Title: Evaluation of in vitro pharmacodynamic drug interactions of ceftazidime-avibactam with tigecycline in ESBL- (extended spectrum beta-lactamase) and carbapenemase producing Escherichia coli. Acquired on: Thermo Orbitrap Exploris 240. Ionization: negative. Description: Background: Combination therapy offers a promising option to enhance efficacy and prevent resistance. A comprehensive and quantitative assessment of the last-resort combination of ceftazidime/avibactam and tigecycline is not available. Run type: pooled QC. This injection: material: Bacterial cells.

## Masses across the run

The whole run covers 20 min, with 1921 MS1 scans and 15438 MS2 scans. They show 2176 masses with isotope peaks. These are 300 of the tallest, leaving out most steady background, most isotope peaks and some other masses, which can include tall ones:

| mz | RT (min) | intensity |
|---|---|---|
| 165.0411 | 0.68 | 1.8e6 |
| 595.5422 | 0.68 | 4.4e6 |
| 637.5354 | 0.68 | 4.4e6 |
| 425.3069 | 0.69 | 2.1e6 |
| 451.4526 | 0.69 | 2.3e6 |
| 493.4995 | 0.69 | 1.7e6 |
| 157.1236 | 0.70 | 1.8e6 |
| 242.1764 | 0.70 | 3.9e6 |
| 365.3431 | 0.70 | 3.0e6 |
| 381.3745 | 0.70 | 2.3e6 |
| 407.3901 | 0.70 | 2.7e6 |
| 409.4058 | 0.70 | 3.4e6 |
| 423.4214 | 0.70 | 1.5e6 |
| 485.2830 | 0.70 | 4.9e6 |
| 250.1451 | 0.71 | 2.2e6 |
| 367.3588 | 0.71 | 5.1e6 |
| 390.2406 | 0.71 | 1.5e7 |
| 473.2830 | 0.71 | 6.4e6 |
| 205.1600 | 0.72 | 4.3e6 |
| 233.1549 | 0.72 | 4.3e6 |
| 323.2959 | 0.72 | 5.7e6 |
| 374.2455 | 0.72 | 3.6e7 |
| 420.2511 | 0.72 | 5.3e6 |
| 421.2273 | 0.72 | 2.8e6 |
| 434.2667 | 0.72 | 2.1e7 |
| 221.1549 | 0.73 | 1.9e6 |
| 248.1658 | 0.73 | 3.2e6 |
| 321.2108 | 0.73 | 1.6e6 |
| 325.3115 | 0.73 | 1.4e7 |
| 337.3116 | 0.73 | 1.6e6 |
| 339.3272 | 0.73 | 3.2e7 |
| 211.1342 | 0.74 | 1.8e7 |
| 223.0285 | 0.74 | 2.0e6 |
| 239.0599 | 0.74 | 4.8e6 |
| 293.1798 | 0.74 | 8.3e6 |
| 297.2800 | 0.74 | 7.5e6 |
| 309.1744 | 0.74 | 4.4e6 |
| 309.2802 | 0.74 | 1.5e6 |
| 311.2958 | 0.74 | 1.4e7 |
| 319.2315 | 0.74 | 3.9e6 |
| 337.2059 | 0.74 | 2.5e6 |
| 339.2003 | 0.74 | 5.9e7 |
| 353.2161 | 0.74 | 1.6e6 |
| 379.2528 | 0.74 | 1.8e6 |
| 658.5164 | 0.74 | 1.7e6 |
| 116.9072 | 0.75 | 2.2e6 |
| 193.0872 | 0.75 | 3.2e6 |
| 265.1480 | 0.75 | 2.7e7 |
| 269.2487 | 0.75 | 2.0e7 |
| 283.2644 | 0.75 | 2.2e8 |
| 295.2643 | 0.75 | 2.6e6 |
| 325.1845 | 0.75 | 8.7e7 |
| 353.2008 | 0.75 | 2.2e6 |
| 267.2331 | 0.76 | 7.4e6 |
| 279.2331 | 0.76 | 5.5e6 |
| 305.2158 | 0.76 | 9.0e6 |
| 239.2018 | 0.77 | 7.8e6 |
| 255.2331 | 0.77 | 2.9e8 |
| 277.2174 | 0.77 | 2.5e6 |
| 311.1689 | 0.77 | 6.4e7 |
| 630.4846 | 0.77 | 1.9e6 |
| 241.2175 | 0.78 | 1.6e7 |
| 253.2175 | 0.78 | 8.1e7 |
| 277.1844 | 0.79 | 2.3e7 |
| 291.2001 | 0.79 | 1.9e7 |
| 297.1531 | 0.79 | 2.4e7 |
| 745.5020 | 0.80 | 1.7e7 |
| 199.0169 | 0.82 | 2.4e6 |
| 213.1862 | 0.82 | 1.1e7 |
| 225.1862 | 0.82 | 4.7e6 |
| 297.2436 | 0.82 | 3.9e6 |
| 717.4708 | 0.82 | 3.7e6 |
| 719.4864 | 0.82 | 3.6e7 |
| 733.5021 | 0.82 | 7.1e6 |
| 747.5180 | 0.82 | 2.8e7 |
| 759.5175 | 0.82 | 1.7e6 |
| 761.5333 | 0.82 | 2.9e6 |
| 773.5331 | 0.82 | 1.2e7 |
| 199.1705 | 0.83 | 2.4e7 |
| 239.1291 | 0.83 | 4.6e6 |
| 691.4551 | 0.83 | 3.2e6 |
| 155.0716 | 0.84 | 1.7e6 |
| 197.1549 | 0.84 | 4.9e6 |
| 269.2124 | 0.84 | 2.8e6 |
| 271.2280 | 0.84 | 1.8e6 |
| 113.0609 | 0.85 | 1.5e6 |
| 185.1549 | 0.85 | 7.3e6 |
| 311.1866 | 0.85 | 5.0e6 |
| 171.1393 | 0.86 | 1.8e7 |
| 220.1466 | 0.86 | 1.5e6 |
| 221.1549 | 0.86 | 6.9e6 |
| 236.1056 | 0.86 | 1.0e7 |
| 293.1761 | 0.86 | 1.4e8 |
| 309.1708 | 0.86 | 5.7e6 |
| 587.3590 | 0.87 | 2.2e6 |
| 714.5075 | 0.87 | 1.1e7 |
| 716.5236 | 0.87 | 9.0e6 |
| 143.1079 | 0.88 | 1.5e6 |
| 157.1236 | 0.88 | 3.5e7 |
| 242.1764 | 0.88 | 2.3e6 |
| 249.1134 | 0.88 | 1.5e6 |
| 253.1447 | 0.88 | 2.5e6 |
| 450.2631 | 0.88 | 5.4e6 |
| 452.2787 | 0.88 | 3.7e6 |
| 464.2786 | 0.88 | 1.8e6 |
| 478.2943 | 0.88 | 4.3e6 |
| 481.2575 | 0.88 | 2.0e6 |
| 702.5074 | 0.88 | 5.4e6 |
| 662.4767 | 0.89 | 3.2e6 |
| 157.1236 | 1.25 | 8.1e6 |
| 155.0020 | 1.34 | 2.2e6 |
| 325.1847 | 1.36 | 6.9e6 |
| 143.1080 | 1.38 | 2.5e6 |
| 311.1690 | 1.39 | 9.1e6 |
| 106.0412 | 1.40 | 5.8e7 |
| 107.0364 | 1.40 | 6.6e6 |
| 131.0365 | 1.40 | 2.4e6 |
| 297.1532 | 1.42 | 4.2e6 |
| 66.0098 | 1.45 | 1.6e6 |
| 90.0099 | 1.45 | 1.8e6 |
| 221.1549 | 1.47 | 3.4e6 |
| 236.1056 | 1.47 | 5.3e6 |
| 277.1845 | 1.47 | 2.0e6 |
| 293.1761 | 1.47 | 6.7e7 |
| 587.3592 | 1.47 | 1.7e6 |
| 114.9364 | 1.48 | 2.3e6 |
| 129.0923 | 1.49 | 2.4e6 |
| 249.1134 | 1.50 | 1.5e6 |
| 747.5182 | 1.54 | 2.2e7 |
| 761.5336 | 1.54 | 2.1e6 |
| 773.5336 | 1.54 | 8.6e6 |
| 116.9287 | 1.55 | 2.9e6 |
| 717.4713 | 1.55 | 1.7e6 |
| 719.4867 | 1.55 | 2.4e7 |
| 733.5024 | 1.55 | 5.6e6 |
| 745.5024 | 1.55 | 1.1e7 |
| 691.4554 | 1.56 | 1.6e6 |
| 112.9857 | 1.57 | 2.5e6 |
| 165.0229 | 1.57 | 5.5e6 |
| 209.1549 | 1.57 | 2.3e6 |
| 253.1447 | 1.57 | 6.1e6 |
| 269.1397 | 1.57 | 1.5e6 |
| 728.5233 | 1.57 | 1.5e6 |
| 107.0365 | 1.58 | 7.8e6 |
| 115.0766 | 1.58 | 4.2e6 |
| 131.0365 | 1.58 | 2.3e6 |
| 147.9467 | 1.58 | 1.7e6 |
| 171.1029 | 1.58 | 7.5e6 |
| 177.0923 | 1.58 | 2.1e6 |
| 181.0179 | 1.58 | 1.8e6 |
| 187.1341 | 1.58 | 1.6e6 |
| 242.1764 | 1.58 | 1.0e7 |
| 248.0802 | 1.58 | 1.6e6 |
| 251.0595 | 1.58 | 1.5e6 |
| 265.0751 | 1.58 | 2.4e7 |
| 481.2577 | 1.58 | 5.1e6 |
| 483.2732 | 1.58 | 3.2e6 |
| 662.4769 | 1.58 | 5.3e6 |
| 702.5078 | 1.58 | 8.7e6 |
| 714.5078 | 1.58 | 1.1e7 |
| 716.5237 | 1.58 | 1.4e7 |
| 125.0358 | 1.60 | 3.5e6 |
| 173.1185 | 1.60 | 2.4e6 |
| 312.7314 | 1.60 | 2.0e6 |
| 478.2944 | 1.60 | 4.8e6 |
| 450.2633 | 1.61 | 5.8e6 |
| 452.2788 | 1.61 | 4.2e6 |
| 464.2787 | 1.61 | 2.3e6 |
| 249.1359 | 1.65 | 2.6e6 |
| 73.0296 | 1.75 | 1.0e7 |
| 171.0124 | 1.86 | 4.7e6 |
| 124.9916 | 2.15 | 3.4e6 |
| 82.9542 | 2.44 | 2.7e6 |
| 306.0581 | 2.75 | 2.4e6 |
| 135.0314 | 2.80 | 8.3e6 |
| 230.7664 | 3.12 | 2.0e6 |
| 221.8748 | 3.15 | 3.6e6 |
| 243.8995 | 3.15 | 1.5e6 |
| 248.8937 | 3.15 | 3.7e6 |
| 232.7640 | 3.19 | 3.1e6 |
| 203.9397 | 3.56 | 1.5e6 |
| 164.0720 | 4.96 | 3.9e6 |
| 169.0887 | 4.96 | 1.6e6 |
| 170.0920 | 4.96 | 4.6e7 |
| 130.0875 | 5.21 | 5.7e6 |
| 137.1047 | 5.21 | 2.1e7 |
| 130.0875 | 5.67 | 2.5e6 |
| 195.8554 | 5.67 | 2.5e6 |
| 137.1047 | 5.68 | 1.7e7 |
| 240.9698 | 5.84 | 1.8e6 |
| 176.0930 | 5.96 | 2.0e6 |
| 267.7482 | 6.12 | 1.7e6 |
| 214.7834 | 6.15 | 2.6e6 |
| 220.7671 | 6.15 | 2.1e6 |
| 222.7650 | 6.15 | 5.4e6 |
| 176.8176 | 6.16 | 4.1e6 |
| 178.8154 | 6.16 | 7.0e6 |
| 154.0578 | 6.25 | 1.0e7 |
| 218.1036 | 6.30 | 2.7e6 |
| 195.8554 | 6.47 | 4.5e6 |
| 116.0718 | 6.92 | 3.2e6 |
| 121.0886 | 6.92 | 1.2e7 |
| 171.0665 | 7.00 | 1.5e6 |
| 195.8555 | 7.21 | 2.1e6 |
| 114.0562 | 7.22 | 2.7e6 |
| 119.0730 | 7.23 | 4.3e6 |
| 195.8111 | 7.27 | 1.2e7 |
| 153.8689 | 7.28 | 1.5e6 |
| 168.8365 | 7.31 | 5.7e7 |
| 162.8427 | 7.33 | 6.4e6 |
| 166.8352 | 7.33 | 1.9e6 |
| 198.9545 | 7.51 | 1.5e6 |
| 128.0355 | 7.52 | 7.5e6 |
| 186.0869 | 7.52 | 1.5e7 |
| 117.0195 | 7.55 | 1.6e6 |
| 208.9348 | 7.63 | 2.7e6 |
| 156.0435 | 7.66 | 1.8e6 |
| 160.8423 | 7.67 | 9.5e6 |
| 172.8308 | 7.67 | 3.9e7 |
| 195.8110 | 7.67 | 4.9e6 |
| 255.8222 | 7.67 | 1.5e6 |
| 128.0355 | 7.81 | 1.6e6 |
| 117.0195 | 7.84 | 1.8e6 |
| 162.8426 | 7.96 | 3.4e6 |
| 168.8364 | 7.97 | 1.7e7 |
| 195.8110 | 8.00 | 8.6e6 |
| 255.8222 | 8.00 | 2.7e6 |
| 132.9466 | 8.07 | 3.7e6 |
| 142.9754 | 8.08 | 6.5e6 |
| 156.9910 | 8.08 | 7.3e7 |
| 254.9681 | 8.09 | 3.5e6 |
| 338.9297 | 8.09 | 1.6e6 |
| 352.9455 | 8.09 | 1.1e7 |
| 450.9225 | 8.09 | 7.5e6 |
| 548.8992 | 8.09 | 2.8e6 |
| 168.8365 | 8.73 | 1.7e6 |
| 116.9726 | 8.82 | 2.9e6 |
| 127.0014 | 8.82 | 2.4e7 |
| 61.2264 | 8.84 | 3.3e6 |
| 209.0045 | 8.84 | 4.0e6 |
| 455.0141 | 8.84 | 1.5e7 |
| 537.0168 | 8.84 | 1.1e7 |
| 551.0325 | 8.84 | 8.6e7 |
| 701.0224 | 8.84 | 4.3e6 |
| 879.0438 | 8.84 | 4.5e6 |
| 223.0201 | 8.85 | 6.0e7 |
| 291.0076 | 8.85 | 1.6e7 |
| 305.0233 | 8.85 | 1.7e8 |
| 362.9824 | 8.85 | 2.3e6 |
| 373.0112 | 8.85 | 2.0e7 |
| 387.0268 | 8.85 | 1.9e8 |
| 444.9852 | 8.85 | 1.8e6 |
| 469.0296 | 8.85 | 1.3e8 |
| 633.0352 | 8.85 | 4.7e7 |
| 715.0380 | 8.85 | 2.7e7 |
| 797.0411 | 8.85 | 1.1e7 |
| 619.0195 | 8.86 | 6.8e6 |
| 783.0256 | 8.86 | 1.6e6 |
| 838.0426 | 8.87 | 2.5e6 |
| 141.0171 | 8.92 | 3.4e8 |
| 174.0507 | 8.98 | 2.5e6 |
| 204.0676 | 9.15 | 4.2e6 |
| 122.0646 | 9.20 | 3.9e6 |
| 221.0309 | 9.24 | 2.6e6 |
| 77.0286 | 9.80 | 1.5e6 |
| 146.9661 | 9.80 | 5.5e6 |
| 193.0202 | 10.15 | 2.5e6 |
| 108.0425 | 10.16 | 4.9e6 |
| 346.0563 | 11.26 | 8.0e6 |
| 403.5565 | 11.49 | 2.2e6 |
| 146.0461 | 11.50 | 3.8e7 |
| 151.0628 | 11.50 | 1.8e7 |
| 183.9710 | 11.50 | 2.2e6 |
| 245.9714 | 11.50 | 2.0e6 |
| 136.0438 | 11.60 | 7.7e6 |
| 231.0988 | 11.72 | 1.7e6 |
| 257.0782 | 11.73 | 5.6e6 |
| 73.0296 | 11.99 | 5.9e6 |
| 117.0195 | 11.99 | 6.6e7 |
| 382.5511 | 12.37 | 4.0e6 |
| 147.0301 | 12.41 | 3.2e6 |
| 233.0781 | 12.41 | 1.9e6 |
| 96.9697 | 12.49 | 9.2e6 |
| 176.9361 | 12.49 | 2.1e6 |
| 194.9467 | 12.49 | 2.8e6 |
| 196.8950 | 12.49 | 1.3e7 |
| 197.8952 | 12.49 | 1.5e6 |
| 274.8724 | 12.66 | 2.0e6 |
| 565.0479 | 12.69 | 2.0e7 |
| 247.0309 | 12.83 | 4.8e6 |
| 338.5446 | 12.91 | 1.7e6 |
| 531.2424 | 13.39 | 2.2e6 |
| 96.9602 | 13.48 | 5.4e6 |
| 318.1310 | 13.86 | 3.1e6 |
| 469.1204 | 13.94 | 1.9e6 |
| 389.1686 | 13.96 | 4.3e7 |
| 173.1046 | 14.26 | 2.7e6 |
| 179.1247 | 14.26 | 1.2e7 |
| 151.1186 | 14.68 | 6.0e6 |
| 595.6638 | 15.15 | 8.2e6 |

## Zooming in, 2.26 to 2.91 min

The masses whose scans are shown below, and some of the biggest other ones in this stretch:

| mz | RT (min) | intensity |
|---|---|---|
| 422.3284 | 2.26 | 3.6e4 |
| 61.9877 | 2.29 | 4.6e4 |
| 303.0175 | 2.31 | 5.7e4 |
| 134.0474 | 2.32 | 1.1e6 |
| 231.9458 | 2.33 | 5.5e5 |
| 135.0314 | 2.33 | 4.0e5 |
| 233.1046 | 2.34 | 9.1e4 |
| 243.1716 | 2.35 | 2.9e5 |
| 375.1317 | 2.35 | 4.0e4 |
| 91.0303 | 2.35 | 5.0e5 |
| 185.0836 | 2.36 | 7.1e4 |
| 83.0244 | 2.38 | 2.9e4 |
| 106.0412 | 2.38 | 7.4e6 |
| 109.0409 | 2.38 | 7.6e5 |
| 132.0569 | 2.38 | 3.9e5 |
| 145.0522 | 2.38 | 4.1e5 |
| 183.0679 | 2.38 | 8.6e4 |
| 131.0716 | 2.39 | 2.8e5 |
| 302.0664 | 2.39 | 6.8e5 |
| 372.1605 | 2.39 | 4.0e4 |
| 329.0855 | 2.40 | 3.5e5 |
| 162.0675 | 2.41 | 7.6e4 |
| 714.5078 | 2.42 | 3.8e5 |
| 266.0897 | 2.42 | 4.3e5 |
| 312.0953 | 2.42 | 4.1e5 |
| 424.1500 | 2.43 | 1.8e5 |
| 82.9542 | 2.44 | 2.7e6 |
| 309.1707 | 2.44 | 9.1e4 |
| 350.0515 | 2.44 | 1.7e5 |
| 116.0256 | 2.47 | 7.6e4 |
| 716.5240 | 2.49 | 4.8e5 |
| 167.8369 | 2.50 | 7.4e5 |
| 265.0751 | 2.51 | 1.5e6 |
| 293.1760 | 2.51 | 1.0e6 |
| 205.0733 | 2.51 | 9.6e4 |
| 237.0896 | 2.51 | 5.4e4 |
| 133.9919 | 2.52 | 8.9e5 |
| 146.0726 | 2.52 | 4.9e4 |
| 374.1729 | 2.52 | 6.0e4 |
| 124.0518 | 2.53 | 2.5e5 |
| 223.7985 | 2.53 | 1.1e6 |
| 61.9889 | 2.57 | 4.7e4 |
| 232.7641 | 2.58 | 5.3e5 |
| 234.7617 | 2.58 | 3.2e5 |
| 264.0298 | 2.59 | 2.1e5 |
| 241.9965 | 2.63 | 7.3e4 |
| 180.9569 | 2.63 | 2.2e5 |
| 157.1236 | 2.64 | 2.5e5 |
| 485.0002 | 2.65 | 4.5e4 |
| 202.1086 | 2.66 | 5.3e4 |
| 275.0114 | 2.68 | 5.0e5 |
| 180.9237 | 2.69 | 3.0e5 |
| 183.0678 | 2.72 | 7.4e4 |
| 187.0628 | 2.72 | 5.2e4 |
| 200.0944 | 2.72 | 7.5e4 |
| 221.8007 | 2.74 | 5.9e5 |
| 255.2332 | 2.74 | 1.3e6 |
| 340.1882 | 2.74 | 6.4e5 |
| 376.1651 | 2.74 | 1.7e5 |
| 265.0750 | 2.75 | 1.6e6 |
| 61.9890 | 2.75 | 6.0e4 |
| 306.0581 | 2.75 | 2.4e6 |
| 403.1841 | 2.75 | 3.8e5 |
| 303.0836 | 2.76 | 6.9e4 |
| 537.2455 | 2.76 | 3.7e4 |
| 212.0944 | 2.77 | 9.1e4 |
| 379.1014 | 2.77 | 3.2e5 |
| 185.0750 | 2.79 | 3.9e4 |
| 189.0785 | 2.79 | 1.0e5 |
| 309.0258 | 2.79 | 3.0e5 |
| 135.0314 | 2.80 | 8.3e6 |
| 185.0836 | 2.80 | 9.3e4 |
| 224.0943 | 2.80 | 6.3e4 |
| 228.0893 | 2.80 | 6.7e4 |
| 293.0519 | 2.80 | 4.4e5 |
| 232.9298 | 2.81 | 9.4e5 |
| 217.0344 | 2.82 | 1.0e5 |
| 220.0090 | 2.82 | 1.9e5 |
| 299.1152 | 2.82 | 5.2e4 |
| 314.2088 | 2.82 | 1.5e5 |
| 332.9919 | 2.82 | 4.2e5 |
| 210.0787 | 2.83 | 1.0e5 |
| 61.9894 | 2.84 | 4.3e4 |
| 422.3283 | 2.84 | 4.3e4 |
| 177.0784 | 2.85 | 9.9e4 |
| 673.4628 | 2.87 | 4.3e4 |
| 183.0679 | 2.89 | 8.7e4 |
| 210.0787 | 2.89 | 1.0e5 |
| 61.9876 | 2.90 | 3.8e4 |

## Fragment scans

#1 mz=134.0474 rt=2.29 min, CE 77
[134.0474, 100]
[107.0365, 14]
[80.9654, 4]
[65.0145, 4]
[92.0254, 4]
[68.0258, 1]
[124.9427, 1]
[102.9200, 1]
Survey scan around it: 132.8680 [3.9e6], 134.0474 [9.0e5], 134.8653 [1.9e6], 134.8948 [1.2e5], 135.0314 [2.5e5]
Adenine, Nc1nc[nH]c2ncnc1-2; C5H5N5, [M-H]-. No standard was run.
Peak assignments:
  m/z 65.0145 C3HN2-
  m/z 92.0254 C4H2N3-
  m/z 107.0365 C4H3N4-
  m/z 134.0474 precursor
Structure candidates for C5H5N5 [M-H]-, most likely first:
  Adenine, Nc1nc[nH]c2ncnc1-2, p=0.92
  not listed, p=0.08

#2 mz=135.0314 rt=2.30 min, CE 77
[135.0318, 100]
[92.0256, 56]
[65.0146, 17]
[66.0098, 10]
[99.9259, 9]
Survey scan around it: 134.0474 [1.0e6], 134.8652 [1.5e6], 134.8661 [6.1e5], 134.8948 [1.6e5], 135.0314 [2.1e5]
Composition C5H3N4O-; not identified further.
Peak assignments:
  m/z 65.0146 C3HN2-
  m/z 92.0256 C4H2N3-
  m/z 135.0318 precursor

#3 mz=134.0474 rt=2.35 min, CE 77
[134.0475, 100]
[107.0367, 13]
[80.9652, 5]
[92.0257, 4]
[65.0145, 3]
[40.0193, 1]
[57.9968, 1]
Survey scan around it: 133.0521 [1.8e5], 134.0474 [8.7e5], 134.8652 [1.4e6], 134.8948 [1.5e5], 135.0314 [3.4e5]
Composition C5H4N5-; not identified further. May be an in-source fragment.
Peak assignments:
  m/z 40.0193 C2H2N-
  m/z 65.0145 C3HN2-
  m/z 92.0257 C4H2N3-
  m/z 107.0367 C4H3N4-
  m/z 134.0475 precursor

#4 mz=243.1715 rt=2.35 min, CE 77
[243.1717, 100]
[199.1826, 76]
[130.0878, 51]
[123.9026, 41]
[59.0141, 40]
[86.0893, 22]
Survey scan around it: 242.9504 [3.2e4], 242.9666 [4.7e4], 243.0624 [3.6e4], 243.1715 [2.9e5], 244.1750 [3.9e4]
C12H23N2O3-; most likely C12H24N2O3 as [M-H]-. No structure assigned. Likely class: Carboxylic acids and derivatives.
Peak assignments:
  m/z 59.0141 C2H3O2-
  m/z 130.0878 C6H12NO2-
  m/z 199.1826 C11H23N2O-
  m/z 243.1717 precursor
Structure candidates for C12H24N2O3 [M-H]-, most likely first:
  H-Leu-Ile-OH, CCC(C)C(NC(=O)C(N)CC(C)C)C(=O)O, p=0.05
  N-(6-aminohexanoyl)-6-aminohexanoic acid, NCCCCCC(=O)NCCCCCC(=O)O, p=0.05
  H-Ile-Leu-OH, CCC(C)C(N)C(=O)NC(CC(C)C)C(=O)O, p=0.04
  Leucylleucine, CC(C)CC(N)C(=O)NC(CC(C)C)C(=O)O, p=0.04
  Isoleucylisoleucine, CCC(C)C(N)C(=O)NC(C(=O)O)C(C)CC, p=0.03
  not listed, p=0.79

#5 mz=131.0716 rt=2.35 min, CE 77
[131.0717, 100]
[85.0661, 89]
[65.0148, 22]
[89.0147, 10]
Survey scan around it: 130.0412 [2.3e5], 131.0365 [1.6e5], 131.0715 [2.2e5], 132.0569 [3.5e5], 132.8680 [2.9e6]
Composition C6H11O3-; not identified further.
Peak assignments:
  m/z 85.0661 C5H9O-
  m/z 131.0717 precursor

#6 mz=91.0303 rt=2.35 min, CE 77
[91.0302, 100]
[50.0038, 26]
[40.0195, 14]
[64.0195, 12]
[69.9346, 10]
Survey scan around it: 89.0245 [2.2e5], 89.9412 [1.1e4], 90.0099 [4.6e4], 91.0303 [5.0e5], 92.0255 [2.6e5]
Composition C5H3N2-; not identified further.
Peak assignments:
  m/z 50.0038 C3N-
  m/z 64.0195 C4H2N-
  m/z 91.0302 precursor

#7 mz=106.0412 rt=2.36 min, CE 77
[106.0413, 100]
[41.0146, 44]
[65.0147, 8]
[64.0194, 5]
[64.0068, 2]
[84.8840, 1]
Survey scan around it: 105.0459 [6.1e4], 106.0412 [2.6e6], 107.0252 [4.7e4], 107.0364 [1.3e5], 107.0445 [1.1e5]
Composition C5H4N3-; not identified further. May be an in-source fragment.
Peak assignments:
  m/z 64.0194 C4H2N-
  m/z 65.0147 C3HN2-
  m/z 106.0413 precursor

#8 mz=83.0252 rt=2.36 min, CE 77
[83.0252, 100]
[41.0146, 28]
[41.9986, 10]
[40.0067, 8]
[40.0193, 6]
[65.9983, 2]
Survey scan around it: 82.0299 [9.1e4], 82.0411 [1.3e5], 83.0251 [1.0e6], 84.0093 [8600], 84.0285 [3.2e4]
Composition C3H3N2O-; not identified further.
Peak assignments:
  m/z 40.0193 C2H2N-
  m/z 41.9986 CNO-
  m/z 65.9983 C3NO-
  m/z 83.0252 precursor

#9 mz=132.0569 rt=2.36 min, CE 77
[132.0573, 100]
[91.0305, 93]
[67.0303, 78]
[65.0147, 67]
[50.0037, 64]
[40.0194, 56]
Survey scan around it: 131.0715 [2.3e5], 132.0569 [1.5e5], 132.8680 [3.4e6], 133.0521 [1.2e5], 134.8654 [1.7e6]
C7H6N3-; most likely C7H7N3 as [M-H]-. No structure assigned.
Peak assignments:
  m/z 40.0194 C2H2N-
  m/z 50.0037 C3N-
  m/z 65.0147 C3HN2-
  m/z 67.0303 C3H3N2-
  m/z 91.0305 C5H3N2-
  m/z 132.0573 precursor

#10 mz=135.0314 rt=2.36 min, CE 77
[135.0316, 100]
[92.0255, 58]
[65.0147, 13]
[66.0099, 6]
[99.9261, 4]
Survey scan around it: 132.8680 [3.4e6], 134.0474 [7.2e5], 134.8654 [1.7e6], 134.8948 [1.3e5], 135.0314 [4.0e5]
Composition C5H3N4O-; not identified further. Likely class: Imidazopyrimidines.
Peak assignments:
  m/z 65.0147 C3HN2-
  m/z 92.0255 C4H2N3-
  m/z 135.0316 precursor

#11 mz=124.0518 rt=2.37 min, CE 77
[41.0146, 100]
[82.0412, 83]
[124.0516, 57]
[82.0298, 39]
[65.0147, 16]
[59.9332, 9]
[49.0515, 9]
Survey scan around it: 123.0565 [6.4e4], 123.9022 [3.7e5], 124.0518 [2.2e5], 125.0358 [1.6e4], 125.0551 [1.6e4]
Composition C5H6N3O-; not identified further.
Peak assignments:
  m/z 65.0147 C3HN2-
  m/z 82.0298 C4H4NO-
  m/z 82.0412 C3H4N3-
  m/z 124.0516 precursor

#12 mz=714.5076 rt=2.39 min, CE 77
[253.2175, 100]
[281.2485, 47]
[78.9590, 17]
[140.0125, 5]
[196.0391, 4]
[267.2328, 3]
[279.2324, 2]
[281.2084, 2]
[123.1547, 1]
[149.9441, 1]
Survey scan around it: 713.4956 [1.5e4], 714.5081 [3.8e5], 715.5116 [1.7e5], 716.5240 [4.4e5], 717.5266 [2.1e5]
[M-H]- of PE 16:1_18:1, C39H74NO8P (rule-based lipid annotation).
Peak assignments:
  m/z 78.9590 O3P-
  m/z 140.0125 C2H7NO4P-
  m/z 253.2175 C16H29O2-
  m/z 281.2485 C18H33O2-

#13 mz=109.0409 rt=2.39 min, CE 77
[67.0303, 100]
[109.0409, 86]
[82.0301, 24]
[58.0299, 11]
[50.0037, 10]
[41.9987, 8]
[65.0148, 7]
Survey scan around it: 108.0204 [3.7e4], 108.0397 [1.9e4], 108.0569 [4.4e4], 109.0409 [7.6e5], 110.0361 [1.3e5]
Composition C5H5N2O-; not identified further.
Peak assignments:
  m/z 41.9987 CNO-
  m/z 50.0037 C3N-
  m/z 65.0148 C3HN2-
  m/z 67.0303 C3H3N2-
  m/z 82.0301 C4H4NO-
  m/z 109.0409 precursor

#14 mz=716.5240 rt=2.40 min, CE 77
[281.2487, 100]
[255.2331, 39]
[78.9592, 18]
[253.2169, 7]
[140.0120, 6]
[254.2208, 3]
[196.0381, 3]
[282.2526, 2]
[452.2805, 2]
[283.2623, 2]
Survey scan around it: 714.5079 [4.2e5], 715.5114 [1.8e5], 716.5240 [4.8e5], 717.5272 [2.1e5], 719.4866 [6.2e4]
Level 3: PE 16:0_18:1 | C39H76NO8P | [M-H]-.
Peak assignments:
  m/z 78.9592 O3P-
  m/z 140.0120 C2H7NO4P-
  m/z 253.2169 C16H29O2-
  m/z 255.2331 C16H31O2-
  m/z 281.2487 C18H33O2-

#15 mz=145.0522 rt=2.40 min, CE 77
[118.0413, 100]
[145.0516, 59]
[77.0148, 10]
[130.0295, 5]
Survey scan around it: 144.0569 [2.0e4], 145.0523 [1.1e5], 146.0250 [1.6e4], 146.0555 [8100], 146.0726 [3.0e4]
C7H5N4-; most likely C7H6N4 as [M-H]-. No structure assigned.
Peak assignments:
  m/z 77.0148 C4HN2-
  m/z 118.0413 C6H4N3-
  m/z 145.0516 precursor

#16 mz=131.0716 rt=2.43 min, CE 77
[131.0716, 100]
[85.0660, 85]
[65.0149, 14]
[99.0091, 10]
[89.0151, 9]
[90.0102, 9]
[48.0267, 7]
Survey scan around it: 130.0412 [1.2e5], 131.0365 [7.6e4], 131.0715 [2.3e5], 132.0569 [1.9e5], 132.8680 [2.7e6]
Composition C6H11O3-; not identified further.
Peak assignments:
  m/z 85.0660 C5H9O-
  m/z 131.0716 precursor

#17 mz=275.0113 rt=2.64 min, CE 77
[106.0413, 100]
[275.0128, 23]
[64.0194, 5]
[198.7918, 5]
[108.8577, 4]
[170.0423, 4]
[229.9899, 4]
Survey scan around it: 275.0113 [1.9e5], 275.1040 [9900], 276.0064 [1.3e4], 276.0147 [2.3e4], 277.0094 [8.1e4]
Ranked ion formulas (unconfirmed): C9H9Cl2N4O2- 0.17.

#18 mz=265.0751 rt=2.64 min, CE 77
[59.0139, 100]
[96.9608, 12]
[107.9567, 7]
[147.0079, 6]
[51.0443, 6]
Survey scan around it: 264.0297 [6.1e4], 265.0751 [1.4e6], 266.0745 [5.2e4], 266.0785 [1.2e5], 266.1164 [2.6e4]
C10H17O6S-; most likely C10H18O6S as [M-H]-. No structure assigned. This scan alone may not settle the call.
Peak assignments:
  m/z 59.0139 C2H3O2-
  m/z 96.9608 HO4S-

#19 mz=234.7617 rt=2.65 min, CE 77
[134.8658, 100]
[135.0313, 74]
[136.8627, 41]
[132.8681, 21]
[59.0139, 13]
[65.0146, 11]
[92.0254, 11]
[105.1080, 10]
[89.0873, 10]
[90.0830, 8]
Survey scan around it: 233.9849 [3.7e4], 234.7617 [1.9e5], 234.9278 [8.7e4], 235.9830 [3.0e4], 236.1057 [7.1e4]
Likely inorganic or metal-containing ion.

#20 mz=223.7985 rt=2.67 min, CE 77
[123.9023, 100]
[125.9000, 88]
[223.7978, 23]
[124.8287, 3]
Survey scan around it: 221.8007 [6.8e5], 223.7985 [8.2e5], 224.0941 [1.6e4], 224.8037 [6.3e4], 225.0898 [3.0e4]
Likely inorganic or metal-containing ion. This scan alone may not settle the call.

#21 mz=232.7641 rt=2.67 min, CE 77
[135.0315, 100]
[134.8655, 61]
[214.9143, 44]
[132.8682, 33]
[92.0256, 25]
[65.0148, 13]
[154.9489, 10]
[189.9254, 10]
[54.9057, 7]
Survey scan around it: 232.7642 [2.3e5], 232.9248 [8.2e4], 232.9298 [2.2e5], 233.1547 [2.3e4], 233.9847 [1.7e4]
Likely inorganic or metal-containing ion. The spectrum may be mixed.

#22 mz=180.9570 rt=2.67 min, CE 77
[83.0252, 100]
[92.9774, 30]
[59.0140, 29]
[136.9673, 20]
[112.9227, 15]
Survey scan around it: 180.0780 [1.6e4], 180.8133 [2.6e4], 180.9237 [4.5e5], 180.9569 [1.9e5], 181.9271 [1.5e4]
No confident match or formula. The spectrum may be mixed.

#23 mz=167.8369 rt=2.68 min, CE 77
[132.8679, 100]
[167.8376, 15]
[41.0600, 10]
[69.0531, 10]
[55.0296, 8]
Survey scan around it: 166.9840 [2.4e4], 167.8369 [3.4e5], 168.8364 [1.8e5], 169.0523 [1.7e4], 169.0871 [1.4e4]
Likely inorganic or metal-containing ion. This scan alone may not settle the call.

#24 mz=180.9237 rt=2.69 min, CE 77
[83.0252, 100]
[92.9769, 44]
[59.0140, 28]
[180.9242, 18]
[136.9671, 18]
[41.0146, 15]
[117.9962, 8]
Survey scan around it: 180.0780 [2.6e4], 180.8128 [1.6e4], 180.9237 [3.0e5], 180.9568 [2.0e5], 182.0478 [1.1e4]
Unknown.

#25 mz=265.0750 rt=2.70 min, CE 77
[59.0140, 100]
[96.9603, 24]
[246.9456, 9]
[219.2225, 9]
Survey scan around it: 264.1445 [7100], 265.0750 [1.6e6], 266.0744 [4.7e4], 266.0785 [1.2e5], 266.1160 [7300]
Best ion formula, uncertain: C10H17O6S-.
Peak assignments:
  m/z 59.0140 C2H3O2-
  m/z 96.9603 HO4S-

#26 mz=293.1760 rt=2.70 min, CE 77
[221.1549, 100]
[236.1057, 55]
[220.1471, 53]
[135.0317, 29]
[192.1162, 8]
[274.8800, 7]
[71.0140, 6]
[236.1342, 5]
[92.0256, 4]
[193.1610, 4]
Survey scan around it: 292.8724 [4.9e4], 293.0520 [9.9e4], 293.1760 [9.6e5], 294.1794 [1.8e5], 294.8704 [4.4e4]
[M-H]- of C17H26O4; best candidate, uncertain: CC(C)(C)C1=CC(O)(CCC(=O)O)C=C(C(C)(C)C)C1=O. Likely class: Prenol lipids.
Peak assignments:
  m/z 71.0140 C3H3O2-
  m/z 220.1471 C14H20O2-•
  m/z 221.1549 C14H21O2-
  m/z 236.1057 C13H16O4-•
Structure candidates for C17H26O4 [M-H]-, most likely first:
  CC(C)(C)C1=CC(O)(CCC(=O)O)C=C(C(C)(C)C)C1=O, p=0.54
  2-(3,5-ditert-butyl-4-hydroxyphenoxy)propanoic acid, CC(Oc1cc(C(C)(C)C)c(O)c(C(C)(C)C)c1)C(=O)O, p=0.14
  not listed, p=0.32

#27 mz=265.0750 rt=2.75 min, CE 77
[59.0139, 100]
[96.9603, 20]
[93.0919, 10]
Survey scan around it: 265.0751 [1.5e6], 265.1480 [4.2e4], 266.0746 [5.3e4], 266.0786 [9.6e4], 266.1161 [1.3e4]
Best ion formula, uncertain: C10H17O6S-.
Peak assignments:
  m/z 59.0139 C2H3O2-
  m/z 96.9603 HO4S-

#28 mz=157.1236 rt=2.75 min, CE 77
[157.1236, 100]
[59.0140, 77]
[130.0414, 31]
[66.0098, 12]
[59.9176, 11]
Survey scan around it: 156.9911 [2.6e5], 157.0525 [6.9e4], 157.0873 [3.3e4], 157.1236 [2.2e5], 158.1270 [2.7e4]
C9H17O2-; most likely C9H18O2 as [M-H]-. No structure assigned. The spectrum may be mixed.
Peak assignments:
  m/z 59.0140 C2H3O2-
  m/z 157.1236 precursor
Structure candidates for C9H18O2 [M-H]-, most likely first:
  Heptyl acetate, CCCCCCCOC(C)=O, p=0.30
  not listed, p=0.70

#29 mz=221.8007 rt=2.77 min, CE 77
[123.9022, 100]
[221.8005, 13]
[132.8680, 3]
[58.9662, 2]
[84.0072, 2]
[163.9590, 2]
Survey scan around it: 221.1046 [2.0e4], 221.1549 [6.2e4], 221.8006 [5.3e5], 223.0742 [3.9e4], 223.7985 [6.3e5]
Likely inorganic or metal-containing ion.

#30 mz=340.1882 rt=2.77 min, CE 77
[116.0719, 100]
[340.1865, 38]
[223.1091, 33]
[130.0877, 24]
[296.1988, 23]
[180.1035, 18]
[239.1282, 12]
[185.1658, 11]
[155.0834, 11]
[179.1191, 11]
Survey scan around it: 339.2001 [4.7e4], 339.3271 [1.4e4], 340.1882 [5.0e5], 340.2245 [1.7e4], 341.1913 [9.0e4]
Composition C16H26N3O5-; not identified further.
Peak assignments:
  m/z 116.0719 C5H10NO2-
  m/z 130.0877 C6H12NO2-
  m/z 155.0834 C7H11N2O2-
  m/z 179.1191 C10H15N2O-
  m/z 180.1035 C10H14NO2-
  m/z 185.1658 C10H21N2O-
  m/z 223.1091 C11H15N2O3-
  m/z 239.1282 C13H19O4-
  m/z 296.1988 C15H26N3O3-
  m/z 340.1865 precursor

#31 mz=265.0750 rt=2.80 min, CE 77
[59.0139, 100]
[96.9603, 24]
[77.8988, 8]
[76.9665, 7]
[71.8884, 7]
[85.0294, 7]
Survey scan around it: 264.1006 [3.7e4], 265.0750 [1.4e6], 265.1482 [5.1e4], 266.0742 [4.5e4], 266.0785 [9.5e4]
C10H17O6S-; most likely C10H18O6S as [M-H]-. No structure assigned. This scan alone may not settle the call.
Peak assignments:
  m/z 59.0139 C2H3O2-
  m/z 85.0294 C4H5O2-
  m/z 96.9603 HO4S-

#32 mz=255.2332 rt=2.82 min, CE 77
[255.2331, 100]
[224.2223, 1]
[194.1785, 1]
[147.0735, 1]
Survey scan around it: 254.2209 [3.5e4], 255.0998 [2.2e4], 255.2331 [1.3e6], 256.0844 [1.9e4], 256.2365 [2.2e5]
Composition C16H31O2-; not identified further.

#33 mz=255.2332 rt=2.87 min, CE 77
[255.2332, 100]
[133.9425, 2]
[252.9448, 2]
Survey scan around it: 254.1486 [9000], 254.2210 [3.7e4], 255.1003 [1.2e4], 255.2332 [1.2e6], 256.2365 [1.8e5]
Best ion formula, uncertain: C16H31O2-. This scan alone may not settle the call.

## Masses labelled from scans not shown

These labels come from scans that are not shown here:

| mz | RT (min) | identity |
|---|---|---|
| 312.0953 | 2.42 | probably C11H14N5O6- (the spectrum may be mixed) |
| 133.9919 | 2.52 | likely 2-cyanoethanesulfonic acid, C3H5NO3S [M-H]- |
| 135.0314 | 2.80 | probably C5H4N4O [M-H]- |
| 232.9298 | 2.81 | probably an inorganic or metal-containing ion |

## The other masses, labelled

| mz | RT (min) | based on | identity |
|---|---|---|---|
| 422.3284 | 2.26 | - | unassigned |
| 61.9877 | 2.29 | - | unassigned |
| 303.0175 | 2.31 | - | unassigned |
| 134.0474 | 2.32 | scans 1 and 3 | Adenine, C5H5N5 [M-H]- |
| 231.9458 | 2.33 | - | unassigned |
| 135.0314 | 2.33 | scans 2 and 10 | C5H3N4O- |
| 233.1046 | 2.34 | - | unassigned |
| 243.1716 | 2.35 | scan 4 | probably C12H24N2O3 [M-H]- |
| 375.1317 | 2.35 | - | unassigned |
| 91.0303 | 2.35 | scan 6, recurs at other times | C5H3N2- (perhaps background, or a peak's tail) |
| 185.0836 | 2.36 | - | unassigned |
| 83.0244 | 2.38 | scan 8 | C3H3N2O- |
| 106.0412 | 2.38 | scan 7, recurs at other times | C5H4N3- (perhaps background, or a peak's tail) |
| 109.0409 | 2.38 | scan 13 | C5H5N2O- |
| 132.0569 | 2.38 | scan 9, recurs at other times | probably C7H7N3 [M-H]- (perhaps background, or a peak's tail) |
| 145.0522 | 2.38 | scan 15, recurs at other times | probably C7H6N4 [M-H]- (perhaps background, or a peak's tail) |
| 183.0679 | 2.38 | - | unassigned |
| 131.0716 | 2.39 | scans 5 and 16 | C6H11O3- |
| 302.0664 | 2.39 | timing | probably [M+Cl]- of the molecule that gives 312.0953 (C10H13N5O4) |
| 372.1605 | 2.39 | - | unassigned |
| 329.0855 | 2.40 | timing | probably [M+NO3]- of the molecule that gives 312.0953 (C10H13N5O4) |
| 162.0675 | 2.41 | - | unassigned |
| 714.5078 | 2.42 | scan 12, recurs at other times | PE 16:1_18:1, C39H74NO8P [M-H]- (perhaps background, or a peak's tail) |
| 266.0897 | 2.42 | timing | probably [M-H]- of the molecule that gives 312.0953 (C10H13N5O4) |
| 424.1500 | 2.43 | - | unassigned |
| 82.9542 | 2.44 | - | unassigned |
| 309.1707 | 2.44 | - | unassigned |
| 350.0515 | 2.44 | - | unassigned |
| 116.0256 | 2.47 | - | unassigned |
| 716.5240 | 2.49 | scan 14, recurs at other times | PE 16:0_18:1, C39H76NO8P [M-H]- (perhaps background, or a peak's tail) |
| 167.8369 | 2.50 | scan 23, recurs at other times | probably an inorganic or metal-containing ion (perhaps background, or a peak's tail) |
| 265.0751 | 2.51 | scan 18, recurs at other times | probably C10H18O6S [M-H]- (perhaps background, or a peak's tail) |
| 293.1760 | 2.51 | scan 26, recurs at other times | tentatively CC(C)(C)C1=CC(O)(CCC(=O)O)C=C(C(C)(C)C)C1=O, C17H26O4 [M-H]-, usually a lab contaminant (perhaps background, or a peak's tail) |
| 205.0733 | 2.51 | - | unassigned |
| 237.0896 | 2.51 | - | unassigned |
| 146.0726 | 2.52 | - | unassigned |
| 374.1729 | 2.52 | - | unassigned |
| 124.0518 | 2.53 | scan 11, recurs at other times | C5H6N3O- (perhaps background, or a peak's tail) |
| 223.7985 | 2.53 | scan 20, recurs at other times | probably an inorganic or metal-containing ion (perhaps background, or a peak's tail) |
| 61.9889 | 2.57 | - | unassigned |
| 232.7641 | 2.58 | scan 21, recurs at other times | probably an inorganic or metal-containing ion (perhaps background, or a peak's tail) |
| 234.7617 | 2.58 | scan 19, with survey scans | probably an isotope peak of 232.7641 |
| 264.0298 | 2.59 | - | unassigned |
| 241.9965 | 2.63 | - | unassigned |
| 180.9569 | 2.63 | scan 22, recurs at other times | unassigned (perhaps background, or a peak's tail) |
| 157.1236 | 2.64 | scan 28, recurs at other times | probably C9H18O2 [M-H]- (the spectrum may be mixed) (perhaps background, or a peak's tail) |
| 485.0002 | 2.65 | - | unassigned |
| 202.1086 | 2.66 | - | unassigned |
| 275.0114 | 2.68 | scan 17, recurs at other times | unassigned (perhaps background, or a peak's tail) |
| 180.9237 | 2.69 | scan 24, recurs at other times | unassigned (perhaps background, or a peak's tail) |
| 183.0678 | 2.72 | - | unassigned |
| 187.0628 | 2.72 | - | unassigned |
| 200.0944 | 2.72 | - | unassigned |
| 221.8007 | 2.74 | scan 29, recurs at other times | probably an inorganic or metal-containing ion (perhaps background, or a peak's tail) |
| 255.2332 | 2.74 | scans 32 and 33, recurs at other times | probably C16H31O2- (perhaps background, or a peak's tail) |
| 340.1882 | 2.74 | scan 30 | C16H26N3O5-, which with 376.1651 and 403.1841 fits [M-H]- of C16H27N3O5 |
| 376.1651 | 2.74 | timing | probably [M+Cl]- of the molecule that gives 340.1882 (C16H27N3O5) |
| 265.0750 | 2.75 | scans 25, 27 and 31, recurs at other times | probably C10H18O6S [M-H]- (perhaps background, or a peak's tail) |
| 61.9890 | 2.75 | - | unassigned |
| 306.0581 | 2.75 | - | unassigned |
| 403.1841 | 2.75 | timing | probably [M+NO3]- of the molecule that gives 340.1882 (C16H27N3O5) |
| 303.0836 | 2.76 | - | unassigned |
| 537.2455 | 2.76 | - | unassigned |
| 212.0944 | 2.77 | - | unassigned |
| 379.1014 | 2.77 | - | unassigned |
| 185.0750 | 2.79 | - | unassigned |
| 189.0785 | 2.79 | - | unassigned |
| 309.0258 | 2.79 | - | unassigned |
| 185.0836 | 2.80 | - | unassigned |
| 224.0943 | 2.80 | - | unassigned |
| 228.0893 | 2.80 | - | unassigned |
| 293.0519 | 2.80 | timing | probably [2M+Na-2H]- of the molecule that gives 135.0314 (C5H4N4O) |
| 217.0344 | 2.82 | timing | probably [M-H+CH3COONa]- of the molecule that gives 135.0314 (C5H4N4O) |
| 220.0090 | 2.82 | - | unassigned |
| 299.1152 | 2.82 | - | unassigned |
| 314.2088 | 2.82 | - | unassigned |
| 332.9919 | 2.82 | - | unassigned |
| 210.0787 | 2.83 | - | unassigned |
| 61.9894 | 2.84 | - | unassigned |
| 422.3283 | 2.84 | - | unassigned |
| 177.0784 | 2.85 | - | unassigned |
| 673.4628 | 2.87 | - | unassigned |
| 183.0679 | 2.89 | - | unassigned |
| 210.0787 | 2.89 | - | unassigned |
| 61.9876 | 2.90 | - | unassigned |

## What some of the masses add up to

- At 2.42 min, 4 masses probably come from one molecule, C10H13N5O4: 312.0953 [M+HCOO]-, 266.0897 [M-H]-, 302.0664 [M+Cl]- and 329.0855 [M+NO3]-.
- At 2.74 min, 3 masses probably come from one molecule, C16H27N3O5: 340.1882 [M-H]-, 376.1651 [M+Cl]- and 403.1841 [M+NO3]-.
- At 2.80 min, 3 masses probably come from one molecule, C5H4N4O: 135.0314 [M-H]-, 217.0344 [M-H+CH3COONa]- and 293.0519 [2M+Na-2H]-.